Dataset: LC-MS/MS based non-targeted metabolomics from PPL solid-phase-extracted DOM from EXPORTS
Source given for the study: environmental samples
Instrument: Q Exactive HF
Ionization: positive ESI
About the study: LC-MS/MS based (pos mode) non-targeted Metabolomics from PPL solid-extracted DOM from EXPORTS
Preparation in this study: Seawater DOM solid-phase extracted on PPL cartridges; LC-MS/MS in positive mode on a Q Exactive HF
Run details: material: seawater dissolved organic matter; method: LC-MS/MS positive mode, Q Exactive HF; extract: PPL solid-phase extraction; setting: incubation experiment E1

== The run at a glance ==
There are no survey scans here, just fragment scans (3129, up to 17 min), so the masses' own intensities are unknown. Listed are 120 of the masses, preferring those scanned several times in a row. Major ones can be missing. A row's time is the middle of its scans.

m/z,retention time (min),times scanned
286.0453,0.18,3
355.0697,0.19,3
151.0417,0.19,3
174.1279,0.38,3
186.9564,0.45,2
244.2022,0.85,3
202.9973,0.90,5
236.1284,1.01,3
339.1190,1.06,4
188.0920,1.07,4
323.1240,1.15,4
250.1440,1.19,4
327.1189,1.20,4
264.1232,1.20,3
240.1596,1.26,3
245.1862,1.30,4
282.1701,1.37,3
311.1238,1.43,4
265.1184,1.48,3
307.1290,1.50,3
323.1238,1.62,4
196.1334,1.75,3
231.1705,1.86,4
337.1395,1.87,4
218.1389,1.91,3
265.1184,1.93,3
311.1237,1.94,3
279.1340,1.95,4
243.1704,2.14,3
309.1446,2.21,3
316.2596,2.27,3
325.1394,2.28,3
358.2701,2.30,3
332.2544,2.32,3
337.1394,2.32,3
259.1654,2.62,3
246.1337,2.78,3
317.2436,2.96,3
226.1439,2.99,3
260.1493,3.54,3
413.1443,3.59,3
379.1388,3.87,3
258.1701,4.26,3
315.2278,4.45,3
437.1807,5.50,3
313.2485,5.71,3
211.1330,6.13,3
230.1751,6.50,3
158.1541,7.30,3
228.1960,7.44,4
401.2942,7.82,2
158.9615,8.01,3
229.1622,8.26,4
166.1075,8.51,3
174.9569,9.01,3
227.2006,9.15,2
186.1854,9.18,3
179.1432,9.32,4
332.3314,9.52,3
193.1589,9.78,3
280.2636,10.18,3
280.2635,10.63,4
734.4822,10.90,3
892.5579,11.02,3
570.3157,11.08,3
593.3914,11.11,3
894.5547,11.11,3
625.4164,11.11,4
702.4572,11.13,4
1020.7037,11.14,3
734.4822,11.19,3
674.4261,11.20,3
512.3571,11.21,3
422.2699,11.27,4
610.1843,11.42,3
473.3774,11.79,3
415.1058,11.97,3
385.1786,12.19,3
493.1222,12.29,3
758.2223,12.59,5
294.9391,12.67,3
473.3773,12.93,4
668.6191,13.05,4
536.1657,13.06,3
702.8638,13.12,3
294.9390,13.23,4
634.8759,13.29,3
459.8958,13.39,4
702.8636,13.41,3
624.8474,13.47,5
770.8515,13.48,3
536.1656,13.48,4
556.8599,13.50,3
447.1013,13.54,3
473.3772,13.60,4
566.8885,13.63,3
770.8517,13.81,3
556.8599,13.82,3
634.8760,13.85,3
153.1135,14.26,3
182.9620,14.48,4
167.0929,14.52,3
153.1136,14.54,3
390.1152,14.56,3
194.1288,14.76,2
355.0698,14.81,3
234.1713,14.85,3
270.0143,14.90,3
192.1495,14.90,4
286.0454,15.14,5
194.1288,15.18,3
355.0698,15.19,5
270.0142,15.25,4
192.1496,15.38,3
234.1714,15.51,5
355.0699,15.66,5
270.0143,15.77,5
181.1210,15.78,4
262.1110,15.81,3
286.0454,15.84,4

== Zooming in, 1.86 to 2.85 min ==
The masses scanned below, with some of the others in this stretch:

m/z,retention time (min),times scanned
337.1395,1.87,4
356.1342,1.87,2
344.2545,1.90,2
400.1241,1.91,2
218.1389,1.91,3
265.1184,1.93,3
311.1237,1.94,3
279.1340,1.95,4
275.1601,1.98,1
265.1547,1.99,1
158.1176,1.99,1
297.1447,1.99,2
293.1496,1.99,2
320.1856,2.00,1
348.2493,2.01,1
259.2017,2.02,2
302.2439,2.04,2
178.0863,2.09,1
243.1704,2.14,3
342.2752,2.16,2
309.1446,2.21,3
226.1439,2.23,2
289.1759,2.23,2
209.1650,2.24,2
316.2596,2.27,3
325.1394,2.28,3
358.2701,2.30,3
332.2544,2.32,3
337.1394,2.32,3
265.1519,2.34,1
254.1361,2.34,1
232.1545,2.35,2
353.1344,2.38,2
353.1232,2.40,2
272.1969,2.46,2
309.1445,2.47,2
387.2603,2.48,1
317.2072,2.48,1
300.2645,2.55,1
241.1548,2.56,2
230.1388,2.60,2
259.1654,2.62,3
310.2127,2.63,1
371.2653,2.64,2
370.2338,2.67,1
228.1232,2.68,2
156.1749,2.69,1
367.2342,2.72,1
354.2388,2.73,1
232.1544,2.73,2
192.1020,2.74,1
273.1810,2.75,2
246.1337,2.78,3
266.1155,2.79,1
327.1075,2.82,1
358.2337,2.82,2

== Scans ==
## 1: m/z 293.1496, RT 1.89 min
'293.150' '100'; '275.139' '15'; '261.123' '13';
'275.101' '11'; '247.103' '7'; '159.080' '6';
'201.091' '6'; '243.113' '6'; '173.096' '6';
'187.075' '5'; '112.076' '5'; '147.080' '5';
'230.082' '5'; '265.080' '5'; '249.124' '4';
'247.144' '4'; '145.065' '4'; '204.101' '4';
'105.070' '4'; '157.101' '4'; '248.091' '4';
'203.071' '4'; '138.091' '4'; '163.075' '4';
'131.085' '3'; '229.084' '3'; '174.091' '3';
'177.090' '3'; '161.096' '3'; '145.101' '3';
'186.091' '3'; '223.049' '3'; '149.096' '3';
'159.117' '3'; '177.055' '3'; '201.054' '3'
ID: C15H21N2O4+; most likely C15H20N2O4 as [M+H]+. No structure assigned. This scan alone may not settle the call. Estimated probability 0.75.
Fragment ions: 105.070 C8H9+ | 112.076 C6H10NO+ | 131.085 C10H11+ | 138.091 C8H12NO+ | 145.065 C10H9O+ | 145.101 C11H13+ | 147.080 C10H11O+ | 149.096 C10H13O+ | 157.101 C12H13+ | 159.080 C11H11O+ | 159.117 C12H15+ | 161.096 C11H13O+ | 163.075 C10H11O2+ | 173.096 C12H13O+ | 177.055 C10H9O3+ | 186.091 C12H12NO+ | 201.091 C13H13O2+ (C2H8N2O2 lost) | 203.071 C12H11O3+ (C3H10N2O lost) | 230.082 C13H12NO3+ | 249.124 C13H17N2O3+ (C2H4O lost) | 293.150 C15H21N2O4+ precursor

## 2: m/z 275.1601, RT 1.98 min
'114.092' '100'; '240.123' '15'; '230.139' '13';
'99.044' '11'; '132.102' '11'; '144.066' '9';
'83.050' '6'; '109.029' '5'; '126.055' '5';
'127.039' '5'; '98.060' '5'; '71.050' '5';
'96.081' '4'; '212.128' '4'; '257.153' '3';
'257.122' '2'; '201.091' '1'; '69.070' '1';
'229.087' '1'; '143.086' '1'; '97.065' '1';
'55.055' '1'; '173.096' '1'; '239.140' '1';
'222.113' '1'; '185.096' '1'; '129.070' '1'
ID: The ion is C12H23N2O5+. Estimated probability 0.99.
Fragment ions: 71.050 C4H7O+ | 83.050 C5H7O+ | 98.060 C5H8NO+ | 99.044 C5H7O2+ | 109.029 C6H5O2+ | 114.092 C6H12NO+ | 126.055 C6H8NO2+ | 127.039 C6H7O3+ | 132.102 C6H14NO2+ | 144.066 C6H10NO3+ | 230.139 C11H20NO4+ (CH3NO lost) | 240.123 C12H18NO4+ (H2O + NH3 lost)

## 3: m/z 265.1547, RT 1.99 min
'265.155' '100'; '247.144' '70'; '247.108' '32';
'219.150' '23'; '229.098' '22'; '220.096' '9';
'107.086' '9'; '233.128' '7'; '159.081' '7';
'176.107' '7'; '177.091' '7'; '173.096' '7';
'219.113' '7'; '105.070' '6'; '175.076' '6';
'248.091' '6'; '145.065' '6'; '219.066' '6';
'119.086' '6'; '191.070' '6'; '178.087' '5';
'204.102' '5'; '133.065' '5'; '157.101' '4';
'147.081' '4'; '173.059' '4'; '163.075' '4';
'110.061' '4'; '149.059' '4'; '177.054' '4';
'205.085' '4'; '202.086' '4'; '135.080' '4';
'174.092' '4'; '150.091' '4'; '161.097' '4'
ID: The ion is C14H21N2O3+.

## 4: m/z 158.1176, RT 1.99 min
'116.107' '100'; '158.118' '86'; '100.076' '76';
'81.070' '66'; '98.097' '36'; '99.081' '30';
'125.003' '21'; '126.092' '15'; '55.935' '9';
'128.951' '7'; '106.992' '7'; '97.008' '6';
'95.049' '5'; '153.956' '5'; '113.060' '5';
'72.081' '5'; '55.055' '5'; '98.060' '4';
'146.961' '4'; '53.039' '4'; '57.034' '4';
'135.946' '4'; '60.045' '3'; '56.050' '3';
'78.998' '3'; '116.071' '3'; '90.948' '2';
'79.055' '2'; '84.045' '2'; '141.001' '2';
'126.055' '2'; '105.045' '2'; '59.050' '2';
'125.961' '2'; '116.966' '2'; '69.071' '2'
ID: The ion is C8H16NO2+. Estimated probability 0.98.
Fragment ions: 55.055 C4H7+ | 72.081 C4H10N+ (C4H6O2 lost) | 81.070 C6H9+ (C2H7NO2 lost) | 95.049 C6H7O+ | 98.060 C5H8NO+ (C3H8O lost) | 98.097 C6H12N+ (C2H4O2 lost) | 99.081 C6H11O+ (C2H5NO lost) | 100.076 C5H10NO+ (C3H6O lost) | 113.060 C6H9O2+ (C2H7N lost) | 116.107 C6H14NO+ (C2H2O lost) | 126.092 C7H12NO+ (CH4O lost) | 158.118 C8H16NO2+ precursor

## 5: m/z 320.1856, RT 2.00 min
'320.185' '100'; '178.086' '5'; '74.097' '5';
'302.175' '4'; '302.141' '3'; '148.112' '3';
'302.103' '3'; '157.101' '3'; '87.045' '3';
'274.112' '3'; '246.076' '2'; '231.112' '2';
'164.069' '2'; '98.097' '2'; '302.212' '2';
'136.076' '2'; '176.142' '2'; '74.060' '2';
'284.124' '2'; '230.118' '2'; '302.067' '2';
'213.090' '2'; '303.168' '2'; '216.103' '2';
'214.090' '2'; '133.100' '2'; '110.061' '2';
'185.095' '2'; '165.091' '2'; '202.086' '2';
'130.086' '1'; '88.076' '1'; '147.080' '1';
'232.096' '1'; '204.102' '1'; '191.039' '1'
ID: Tentative composition C18H26NO4+. Estimated probability 0.86.
Fragment ions: 74.060 C3H8NO+ | 74.097 C4H12N+ | 87.045 C4H7O2+ | 88.076 C4H10NO+ | 98.097 C6H12N+ | 110.061 C6H8NO+ | 130.086 C6H12NO2+ | 136.076 C8H10NO+ | 147.080 C10H11O+ | 148.112 C10H14N+ | 157.101 C12H13+ | 178.086 C10H12NO2+ | 202.086 C12H12NO2+ | 204.102 C12H14NO2+ | 216.103 C13H14NO2+ | 230.118 C14H16NO2+ (C4H10O2 lost) | 302.175 C18H24NO3+ (H2O lost) | 320.185 C18H26NO4+ precursor

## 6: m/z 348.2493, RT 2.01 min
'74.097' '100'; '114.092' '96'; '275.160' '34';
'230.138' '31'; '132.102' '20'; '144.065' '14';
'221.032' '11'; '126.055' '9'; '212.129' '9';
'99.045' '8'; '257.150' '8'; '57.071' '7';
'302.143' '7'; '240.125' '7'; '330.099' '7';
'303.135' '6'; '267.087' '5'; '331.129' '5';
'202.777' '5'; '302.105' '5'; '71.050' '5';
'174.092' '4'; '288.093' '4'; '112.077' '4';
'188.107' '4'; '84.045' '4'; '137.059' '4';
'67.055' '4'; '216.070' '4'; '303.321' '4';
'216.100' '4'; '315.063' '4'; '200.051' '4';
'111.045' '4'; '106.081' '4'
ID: Tentative composition C16H34N3O5+. This ion alone may not settle the call. Estimated probability 0.82.
Fragment ions: 57.071 C4H9+ | 67.055 C5H7+ | 71.050 C4H7O+ | 74.097 C4H12N+ | 84.045 C4H6NO+ | 99.045 C5H7O2+ | 112.077 C6H10NO+ | 114.092 C6H12NO+ | 126.055 C6H8NO2+ | 132.102 C6H14NO2+ | 144.065 C6H10NO3+ | 174.092 C11H12NO+ | 188.107 C12H14NO+ | 275.160 C12H23N2O5+ (C4H11N lost)

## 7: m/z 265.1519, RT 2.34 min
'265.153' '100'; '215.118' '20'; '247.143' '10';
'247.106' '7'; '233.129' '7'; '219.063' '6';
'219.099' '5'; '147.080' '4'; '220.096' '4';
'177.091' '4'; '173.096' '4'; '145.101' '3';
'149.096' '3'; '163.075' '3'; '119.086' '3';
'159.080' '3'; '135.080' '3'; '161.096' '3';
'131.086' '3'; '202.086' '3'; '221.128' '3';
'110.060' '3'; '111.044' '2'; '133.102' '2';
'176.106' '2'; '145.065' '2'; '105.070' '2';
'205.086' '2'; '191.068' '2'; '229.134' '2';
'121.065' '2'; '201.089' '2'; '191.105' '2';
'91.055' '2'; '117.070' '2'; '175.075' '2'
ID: Fragments with one fitting formula: 111.044 C6H7O2+, 110.060 C6H8NO+. Formula: undetermined. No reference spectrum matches.

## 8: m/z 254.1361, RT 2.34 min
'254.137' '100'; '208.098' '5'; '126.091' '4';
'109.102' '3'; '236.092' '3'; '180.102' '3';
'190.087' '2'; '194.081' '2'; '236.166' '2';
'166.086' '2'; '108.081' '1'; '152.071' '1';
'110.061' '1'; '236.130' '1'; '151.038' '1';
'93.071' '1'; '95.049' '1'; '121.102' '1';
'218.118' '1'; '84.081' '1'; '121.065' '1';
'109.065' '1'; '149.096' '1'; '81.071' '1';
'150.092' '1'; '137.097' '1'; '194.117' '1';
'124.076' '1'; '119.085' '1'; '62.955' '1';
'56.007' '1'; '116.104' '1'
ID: C11H21NNaO4+; most likely C11H21NO4 as [M+Na]+. No structure assigned. This ion alone may not settle the call. Estimated probability 0.91.
Fragment ions: 81.071 C6H9+ | 84.081 C5H10N+ | 93.071 C7H9+ | 95.049 C6H7O+ | 108.081 C7H10N+ | 109.065 C7H9O+ | 109.102 C8H13+ | 110.061 C6H8NO+ | 119.085 C9H11+ | 121.065 C8H9O+ | 121.102 C9H13+ | 124.076 C7H10NO+ | 126.091 C7H12NO+ | 137.097 C9H13O+ | 149.096 C10H13O+ | 150.092 C9H12NO+ | 152.071 C8H10NO2+ | 166.086 C9H12NO2+ | 180.102 C10H14NO2+ | 194.117 C11H16NO2+ | 254.137 C11H21NNaO4+ precursor

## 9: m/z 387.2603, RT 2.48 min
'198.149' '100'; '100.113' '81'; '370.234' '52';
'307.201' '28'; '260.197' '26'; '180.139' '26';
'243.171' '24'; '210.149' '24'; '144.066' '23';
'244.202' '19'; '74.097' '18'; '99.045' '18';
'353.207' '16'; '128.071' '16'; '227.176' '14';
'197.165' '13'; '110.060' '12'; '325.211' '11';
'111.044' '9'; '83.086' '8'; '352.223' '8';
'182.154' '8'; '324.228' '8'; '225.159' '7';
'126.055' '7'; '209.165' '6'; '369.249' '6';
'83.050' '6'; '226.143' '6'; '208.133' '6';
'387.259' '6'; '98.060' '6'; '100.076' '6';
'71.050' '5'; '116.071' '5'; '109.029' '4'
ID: C18H35N4O5+; most likely C18H34N4O5 as [M+H]+. No structure assigned. Estimated probability 0.88.
Fragment ions: 71.050 C4H7O+ | 74.097 C4H12N+ | 83.050 C5H7O+ | 83.086 C6H11+ | 98.060 C5H8NO+ | 99.045 C5H7O2+ | 100.076 C5H10NO+ | 100.113 C6H14N+ | 109.029 C6H5O2+ | 110.060 C6H8NO+ | 111.044 C6H7O2+ | 116.071 C5H10NO2+ | 126.055 C6H8NO2+ | 128.071 C6H10NO2+ | 144.066 C6H10NO3+ | 180.139 C11H18NO+ | 182.154 C11H20NO+ | 197.165 C11H21N2O+ | 198.149 C11H20NO2+ | 208.133 C12H18NO2+ | 209.165 C12H21N2O+ | 210.149 C12H20NO2+ | 227.176 C12H23N2O2+ | 243.171 C12H23N2O3+ | 244.202 C12H26N3O2+ | 260.197 C12H26N3O3+ | 370.234 C18H32N3O5+ (NH3 lost) | 387.259 C18H35N4O5+ precursor

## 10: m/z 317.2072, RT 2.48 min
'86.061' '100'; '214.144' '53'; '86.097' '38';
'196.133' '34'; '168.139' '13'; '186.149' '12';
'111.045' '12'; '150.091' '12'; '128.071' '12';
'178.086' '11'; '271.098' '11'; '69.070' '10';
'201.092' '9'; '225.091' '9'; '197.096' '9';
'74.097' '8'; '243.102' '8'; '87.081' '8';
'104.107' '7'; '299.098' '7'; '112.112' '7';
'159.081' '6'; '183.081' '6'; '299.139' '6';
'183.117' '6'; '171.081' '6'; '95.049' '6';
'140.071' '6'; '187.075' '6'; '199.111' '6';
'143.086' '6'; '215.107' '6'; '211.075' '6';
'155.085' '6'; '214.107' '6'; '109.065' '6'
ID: C15H29N2O5+; most likely C15H28N2O5 as [M+H]+. No structure assigned. Estimated probability 0.93.
Fragment ions: 69.070 C5H9+ | 74.097 C4H12N+ | 86.061 C4H8NO+ | 86.097 C5H12N+ | 87.081 C5H11O+ | 95.049 C6H7O+ | 104.107 C5H14NO+ | 109.065 C7H9O+ | 111.045 C6H7O2+ | 112.112 C7H14N+ | 128.071 C6H10NO2+ | 140.071 C7H10NO2+ | 143.086 C11H11+ | 150.091 C9H12NO+ | 155.085 C12H11+ | 159.081 C11H11O+ | 168.139 C10H18NO+ | 171.081 C12H11O+ | 183.117 C14H15+ | 186.149 C10H20NO2+ | 196.133 C11H18NO2+ | 214.107 C10H16NO4+ | 214.144 C11H20NO3+

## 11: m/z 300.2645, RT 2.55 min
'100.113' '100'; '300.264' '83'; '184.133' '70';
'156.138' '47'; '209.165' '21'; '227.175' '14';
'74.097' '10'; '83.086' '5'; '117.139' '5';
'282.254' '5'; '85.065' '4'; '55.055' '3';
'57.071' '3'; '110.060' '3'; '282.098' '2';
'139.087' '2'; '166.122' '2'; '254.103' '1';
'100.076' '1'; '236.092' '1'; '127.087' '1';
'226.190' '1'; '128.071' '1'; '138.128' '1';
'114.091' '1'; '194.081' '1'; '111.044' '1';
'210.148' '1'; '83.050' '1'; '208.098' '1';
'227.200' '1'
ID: C16H34N3O2+; most likely C16H33N3O2 as [M+H]+. No structure assigned. Estimated probability 0.99.
Possible structures for C16H33N3O2 [M+H]+ (probability): CCCCNC(=O)CCCCC(=O)NCCCCCCN (in silico): 0.17 | not listed: 0.83
Fragment ions: 74.097 C4H12N+ | 83.086 C6H11+ | 85.065 C5H9O+ | 100.113 C6H14N+ | 117.139 C6H17N2+ | 156.138 C9H18NO+ | 184.133 C10H18NO2+ | 227.175 C12H23N2O2+ (C4H11N lost) | 300.264 C16H34N3O2+ precursor

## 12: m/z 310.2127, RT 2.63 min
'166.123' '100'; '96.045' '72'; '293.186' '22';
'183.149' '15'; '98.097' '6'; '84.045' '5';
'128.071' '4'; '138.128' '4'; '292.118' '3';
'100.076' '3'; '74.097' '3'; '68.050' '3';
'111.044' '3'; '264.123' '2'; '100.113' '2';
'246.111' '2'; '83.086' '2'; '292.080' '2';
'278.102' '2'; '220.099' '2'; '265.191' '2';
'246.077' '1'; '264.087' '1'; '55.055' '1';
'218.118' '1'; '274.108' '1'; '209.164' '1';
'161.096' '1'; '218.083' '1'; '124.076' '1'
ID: The ion is C16H28N3O3+. Estimated probability 0.99.
Fragment ions: 84.045 C4H6NO+ | 96.045 C5H6NO+ | 98.097 C6H12N+ | 166.123 C10H16NO+ | 183.149 C10H19N2O+ | 293.186 C16H25N2O3+ (NH3 lost)

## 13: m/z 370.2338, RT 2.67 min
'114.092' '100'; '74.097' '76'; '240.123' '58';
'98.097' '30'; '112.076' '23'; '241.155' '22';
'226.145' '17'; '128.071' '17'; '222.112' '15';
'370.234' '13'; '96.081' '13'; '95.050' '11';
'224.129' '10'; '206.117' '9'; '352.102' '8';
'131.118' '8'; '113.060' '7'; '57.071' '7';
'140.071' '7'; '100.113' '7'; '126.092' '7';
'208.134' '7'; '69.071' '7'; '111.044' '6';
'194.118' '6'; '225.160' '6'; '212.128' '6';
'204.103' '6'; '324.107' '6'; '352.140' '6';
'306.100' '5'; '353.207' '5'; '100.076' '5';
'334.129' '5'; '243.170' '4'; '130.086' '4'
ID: Tentative composition C18H32N3O5+. Estimated probability 0.90.
Fragment ions: 57.071 C4H9+ | 69.071 C5H9+ | 74.097 C4H12N+ | 95.050 C6H7O+ | 96.081 C6H10N+ | 98.097 C6H12N+ | 100.076 C5H10NO+ | 100.113 C6H14N+ | 111.044 C6H7O2+ | 112.076 C6H10NO+ | 113.060 C6H9O2+ | 114.092 C6H12NO+ | 126.092 C7H12NO+ | 128.071 C6H10NO2+ | 130.086 C6H12NO2+ | 131.118 C6H15N2O+ | 140.071 C7H10NO2+ | 194.118 C11H16NO2+ | 206.117 C12H16NO2+ | 208.134 C12H18NO2+ | 212.128 C11H18NO3+ | 222.112 C12H16NO3+ | 224.129 C12H18NO3+ | 225.160 C12H21N2O2+ | 226.145 C12H20NO3+ | 240.123 C12H18NO4+ | 241.155 C12H21N2O3+ | 353.207 C18H29N2O5+ (NH3 lost) | 370.234 C18H32N3O5+ precursor

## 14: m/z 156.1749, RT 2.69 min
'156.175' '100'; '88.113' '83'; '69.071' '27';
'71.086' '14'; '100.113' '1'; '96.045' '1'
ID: The ion is C10H22N+. Estimated probability 1.00. Class: Organonitrogen compounds.
Fragment ions: 69.071 C5H9+ (C5H13N lost) | 71.086 C5H11+ (C5H11N lost) | 88.113 C5H14N+ (C5H8 lost) | 156.175 C10H22N+ precursor

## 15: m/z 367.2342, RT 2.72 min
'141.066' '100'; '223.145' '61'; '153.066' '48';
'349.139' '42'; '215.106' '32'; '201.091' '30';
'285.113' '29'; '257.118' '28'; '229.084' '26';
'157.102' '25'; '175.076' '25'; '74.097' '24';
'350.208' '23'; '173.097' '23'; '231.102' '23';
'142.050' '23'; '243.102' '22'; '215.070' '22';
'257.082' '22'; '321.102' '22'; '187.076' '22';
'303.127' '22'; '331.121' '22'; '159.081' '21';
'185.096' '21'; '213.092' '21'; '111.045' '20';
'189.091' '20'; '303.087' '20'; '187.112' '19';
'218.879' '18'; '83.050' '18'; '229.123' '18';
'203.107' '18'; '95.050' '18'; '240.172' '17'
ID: Tentative composition C18H31N4O4+. Estimated probability 0.54.
Fragment ions: 74.097 C4H12N+ | 83.050 C5H7O+ | 95.050 C6H7O+ | 111.045 C6H7O2+ | 141.066 C6H9N2O2+ | 142.050 C6H8NO3+ | 153.066 C7H9N2O2+ | 157.102 C12H13+ | 159.081 C11H11O+ | 173.097 C12H13O+ | 175.076 C11H11O2+ | 185.096 C13H13O+ | 187.076 C12H11O2+ | 187.112 C13H15O+ | 189.091 C12H13O2+ | 201.091 C11H11N3O+• | 203.107 C13H15O2+ | 223.145 C12H19N2O2+ | 229.123 C15H17O2+ | 240.172 C12H22N3O2+ | 350.208 C18H28N3O4+ (NH3 lost)

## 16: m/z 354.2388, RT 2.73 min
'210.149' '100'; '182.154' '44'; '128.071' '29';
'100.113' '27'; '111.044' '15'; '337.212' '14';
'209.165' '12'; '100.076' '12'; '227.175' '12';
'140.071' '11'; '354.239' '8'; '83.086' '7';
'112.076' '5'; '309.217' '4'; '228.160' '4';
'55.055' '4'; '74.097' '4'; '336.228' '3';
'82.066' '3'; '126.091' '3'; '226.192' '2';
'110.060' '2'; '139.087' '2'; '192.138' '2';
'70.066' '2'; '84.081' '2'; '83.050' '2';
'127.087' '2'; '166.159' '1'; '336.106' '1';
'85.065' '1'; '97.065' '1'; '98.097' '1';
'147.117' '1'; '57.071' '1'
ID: C18H32N3O4+; most likely C18H31N3O4 as [M+H]+. No structure assigned. Estimated probability 0.87.
Possible structures for C18H31N3O4 [M+H]+ (probability): O=C1CCCCC(=O)NC(=O)CCCCC(=O)NCCCCCCN1 (in silico): 0.11 | not listed: 0.89
Fragment ions: 83.086 C6H11+ | 100.076 C5H10NO+ | 100.113 C6H14N+ | 111.044 C6H7O2+ | 112.076 C6H10NO+ | 128.071 C6H10NO2+ | 140.071 C7H10NO2+ | 182.154 C11H20NO+ | 209.165 C12H21N2O+ | 210.149 C12H20NO2+ | 227.175 C12H23N2O2+ | 228.160 C12H22NO3+ | 354.239 C18H32N3O4+ precursor

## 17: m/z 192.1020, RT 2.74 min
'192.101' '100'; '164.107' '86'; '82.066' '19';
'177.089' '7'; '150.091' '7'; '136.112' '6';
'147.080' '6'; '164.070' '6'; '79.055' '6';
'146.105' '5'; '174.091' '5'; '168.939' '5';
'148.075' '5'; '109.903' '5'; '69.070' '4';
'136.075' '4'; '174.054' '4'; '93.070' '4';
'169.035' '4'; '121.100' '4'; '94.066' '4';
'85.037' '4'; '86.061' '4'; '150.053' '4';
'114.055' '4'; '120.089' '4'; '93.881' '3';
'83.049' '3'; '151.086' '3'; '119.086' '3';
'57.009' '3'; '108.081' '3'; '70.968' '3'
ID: Neutral losses: CO to 164.107. Fragments with one fitting formula: 82.066 C5H8N+, 79.055 C6H7+. Formula: undetermined. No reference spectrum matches.

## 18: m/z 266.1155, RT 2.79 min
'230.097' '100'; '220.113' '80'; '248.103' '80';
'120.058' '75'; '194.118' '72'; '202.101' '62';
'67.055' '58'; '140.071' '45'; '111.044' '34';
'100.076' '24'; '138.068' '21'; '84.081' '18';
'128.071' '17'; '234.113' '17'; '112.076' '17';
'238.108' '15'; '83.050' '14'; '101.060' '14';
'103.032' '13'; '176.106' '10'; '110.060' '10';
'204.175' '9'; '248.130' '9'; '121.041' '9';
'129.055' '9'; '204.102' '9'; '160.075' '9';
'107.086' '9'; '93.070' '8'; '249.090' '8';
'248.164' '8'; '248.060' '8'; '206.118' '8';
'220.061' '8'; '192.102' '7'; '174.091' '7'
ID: Neutral losses: CH2O2 + H2O to 202.101, C6H10O4 to 120.058. Fragments with one fitting formula: 140.071 C7H10NO2+, 129.055 C6H9O3+, 128.071 C6H10NO2+, 112.076 C6H10NO+, 111.044 C6H7O2+, 110.060 C6H8NO+, 107.086 C8H11+, 101.060 C5H9O2+, 100.076 C5H10NO+, 93.070 C7H9+, 84.081 C5H10N+, 83.050 C5H7O+, 67.055 C5H7+. Possible markers: 84.081 (lysine or pipecolate immonium). Formula: undetermined. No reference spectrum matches.

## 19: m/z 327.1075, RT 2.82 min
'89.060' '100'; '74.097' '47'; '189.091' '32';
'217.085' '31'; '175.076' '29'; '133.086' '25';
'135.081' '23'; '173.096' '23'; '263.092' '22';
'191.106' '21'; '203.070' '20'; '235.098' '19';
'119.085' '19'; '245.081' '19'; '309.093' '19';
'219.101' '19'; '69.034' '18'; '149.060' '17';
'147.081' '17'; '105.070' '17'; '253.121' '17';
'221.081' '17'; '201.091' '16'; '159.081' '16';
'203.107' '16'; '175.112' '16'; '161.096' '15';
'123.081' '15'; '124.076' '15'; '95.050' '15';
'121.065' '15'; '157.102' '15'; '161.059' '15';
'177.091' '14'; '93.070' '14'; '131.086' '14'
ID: C15H19O8+; most likely C15H18O8 as [M+H]+. No structure assigned. Estimated probability 0.98.
Fragment ions: 69.034 C4H5O+ | 89.060 C4H9O2+ | 93.070 C7H9+ | 95.050 C6H7O+ | 105.070 C8H9+ | 119.085 C9H11+ | 121.065 C8H9O+ | 123.081 C8H11O+ | 131.086 C10H11+ | 133.086 C6H13O3+ | 135.081 C9H11O+ | 147.081 C10H11O+ | 149.060 C9H9O2+ | 157.102 C12H13+ | 159.081 C11H11O+ | 161.059 C10H9O2+ | 161.096 C11H13O+ | 173.096 C12H13O+ | 175.076 C11H11O2+ | 175.112 C12H15O+ | 177.091 C11H13O2+ | 189.091 C12H13O2+ | 191.106 C12H15O2+ | 201.091 C13H13O2+ | 203.070 C12H11O3+ | 203.107 C13H15O2+ | 219.101 C13H15O3+ | 221.081 C12H13O4+ | 235.098 C13H15O4+ (C2H4O4 lost) | 245.081 C14H13O4+ | 263.092 C14H15O5+ (CH2O2 + H2O lost)

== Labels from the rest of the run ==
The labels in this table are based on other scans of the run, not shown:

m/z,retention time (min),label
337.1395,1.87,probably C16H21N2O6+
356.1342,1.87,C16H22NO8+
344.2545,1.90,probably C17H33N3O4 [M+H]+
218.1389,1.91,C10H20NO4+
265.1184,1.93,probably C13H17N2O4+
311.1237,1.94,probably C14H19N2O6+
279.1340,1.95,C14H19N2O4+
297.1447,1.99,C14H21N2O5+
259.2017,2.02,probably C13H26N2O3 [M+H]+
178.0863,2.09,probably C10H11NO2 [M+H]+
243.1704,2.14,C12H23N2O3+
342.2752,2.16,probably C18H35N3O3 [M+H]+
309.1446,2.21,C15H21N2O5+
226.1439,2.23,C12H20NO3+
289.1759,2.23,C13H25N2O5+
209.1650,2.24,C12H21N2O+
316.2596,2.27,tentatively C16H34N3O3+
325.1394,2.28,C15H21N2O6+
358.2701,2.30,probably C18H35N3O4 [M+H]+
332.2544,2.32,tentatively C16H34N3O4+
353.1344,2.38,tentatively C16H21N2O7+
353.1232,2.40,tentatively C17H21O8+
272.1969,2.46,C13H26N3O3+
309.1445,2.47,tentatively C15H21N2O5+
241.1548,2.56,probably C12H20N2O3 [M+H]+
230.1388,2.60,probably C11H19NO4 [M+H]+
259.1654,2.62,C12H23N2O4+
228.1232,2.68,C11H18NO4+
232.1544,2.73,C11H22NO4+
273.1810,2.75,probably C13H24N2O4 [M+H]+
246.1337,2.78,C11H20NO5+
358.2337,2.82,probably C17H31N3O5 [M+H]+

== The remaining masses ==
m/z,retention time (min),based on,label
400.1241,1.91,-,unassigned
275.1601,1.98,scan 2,C12H23N2O5+
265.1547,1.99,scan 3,probably C14H21N2O3+
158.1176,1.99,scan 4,C8H16NO2+
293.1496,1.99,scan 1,probably C15H20N2O4 [M+H]+
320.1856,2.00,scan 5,tentatively C18H26NO4+
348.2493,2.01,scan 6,tentatively C16H34N3O5+
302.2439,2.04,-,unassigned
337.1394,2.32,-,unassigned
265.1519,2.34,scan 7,unassigned
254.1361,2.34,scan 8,probably C11H21NO4 [M+Na]+
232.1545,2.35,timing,probably [M+H]+ of the molecule that gives 254.1361 (C11H21NO4)
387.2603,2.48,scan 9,probably C18H34N4O5 [M+H]+
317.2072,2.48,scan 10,probably C15H28N2O5 [M+H]+
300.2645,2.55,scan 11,probably C16H33N3O2 [M+H]+
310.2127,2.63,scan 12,C16H28N3O3+
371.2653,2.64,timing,probably [M+NH4]+ of the molecule that gives 354.2388 (C18H31N3O4)
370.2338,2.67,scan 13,tentatively C18H32N3O5+
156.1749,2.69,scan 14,C10H22N+
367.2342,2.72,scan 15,tentatively C18H31N4O4+
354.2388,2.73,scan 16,probably C18H31N3O4 [M+H]+
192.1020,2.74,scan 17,unassigned
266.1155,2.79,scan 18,unassigned
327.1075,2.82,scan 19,probably C15H18O8 [M+H]+

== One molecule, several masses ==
- At 2.34 min, 2 masses probably come from one molecule, C11H21NO4: 254.1361 [M+Na]+ and 232.1545 [M+H]+.
- At 2.73 min, 2 masses probably come from one molecule, C18H31N3O4: 354.2388 [M+H]+ and 371.2653 [M+NH4]+.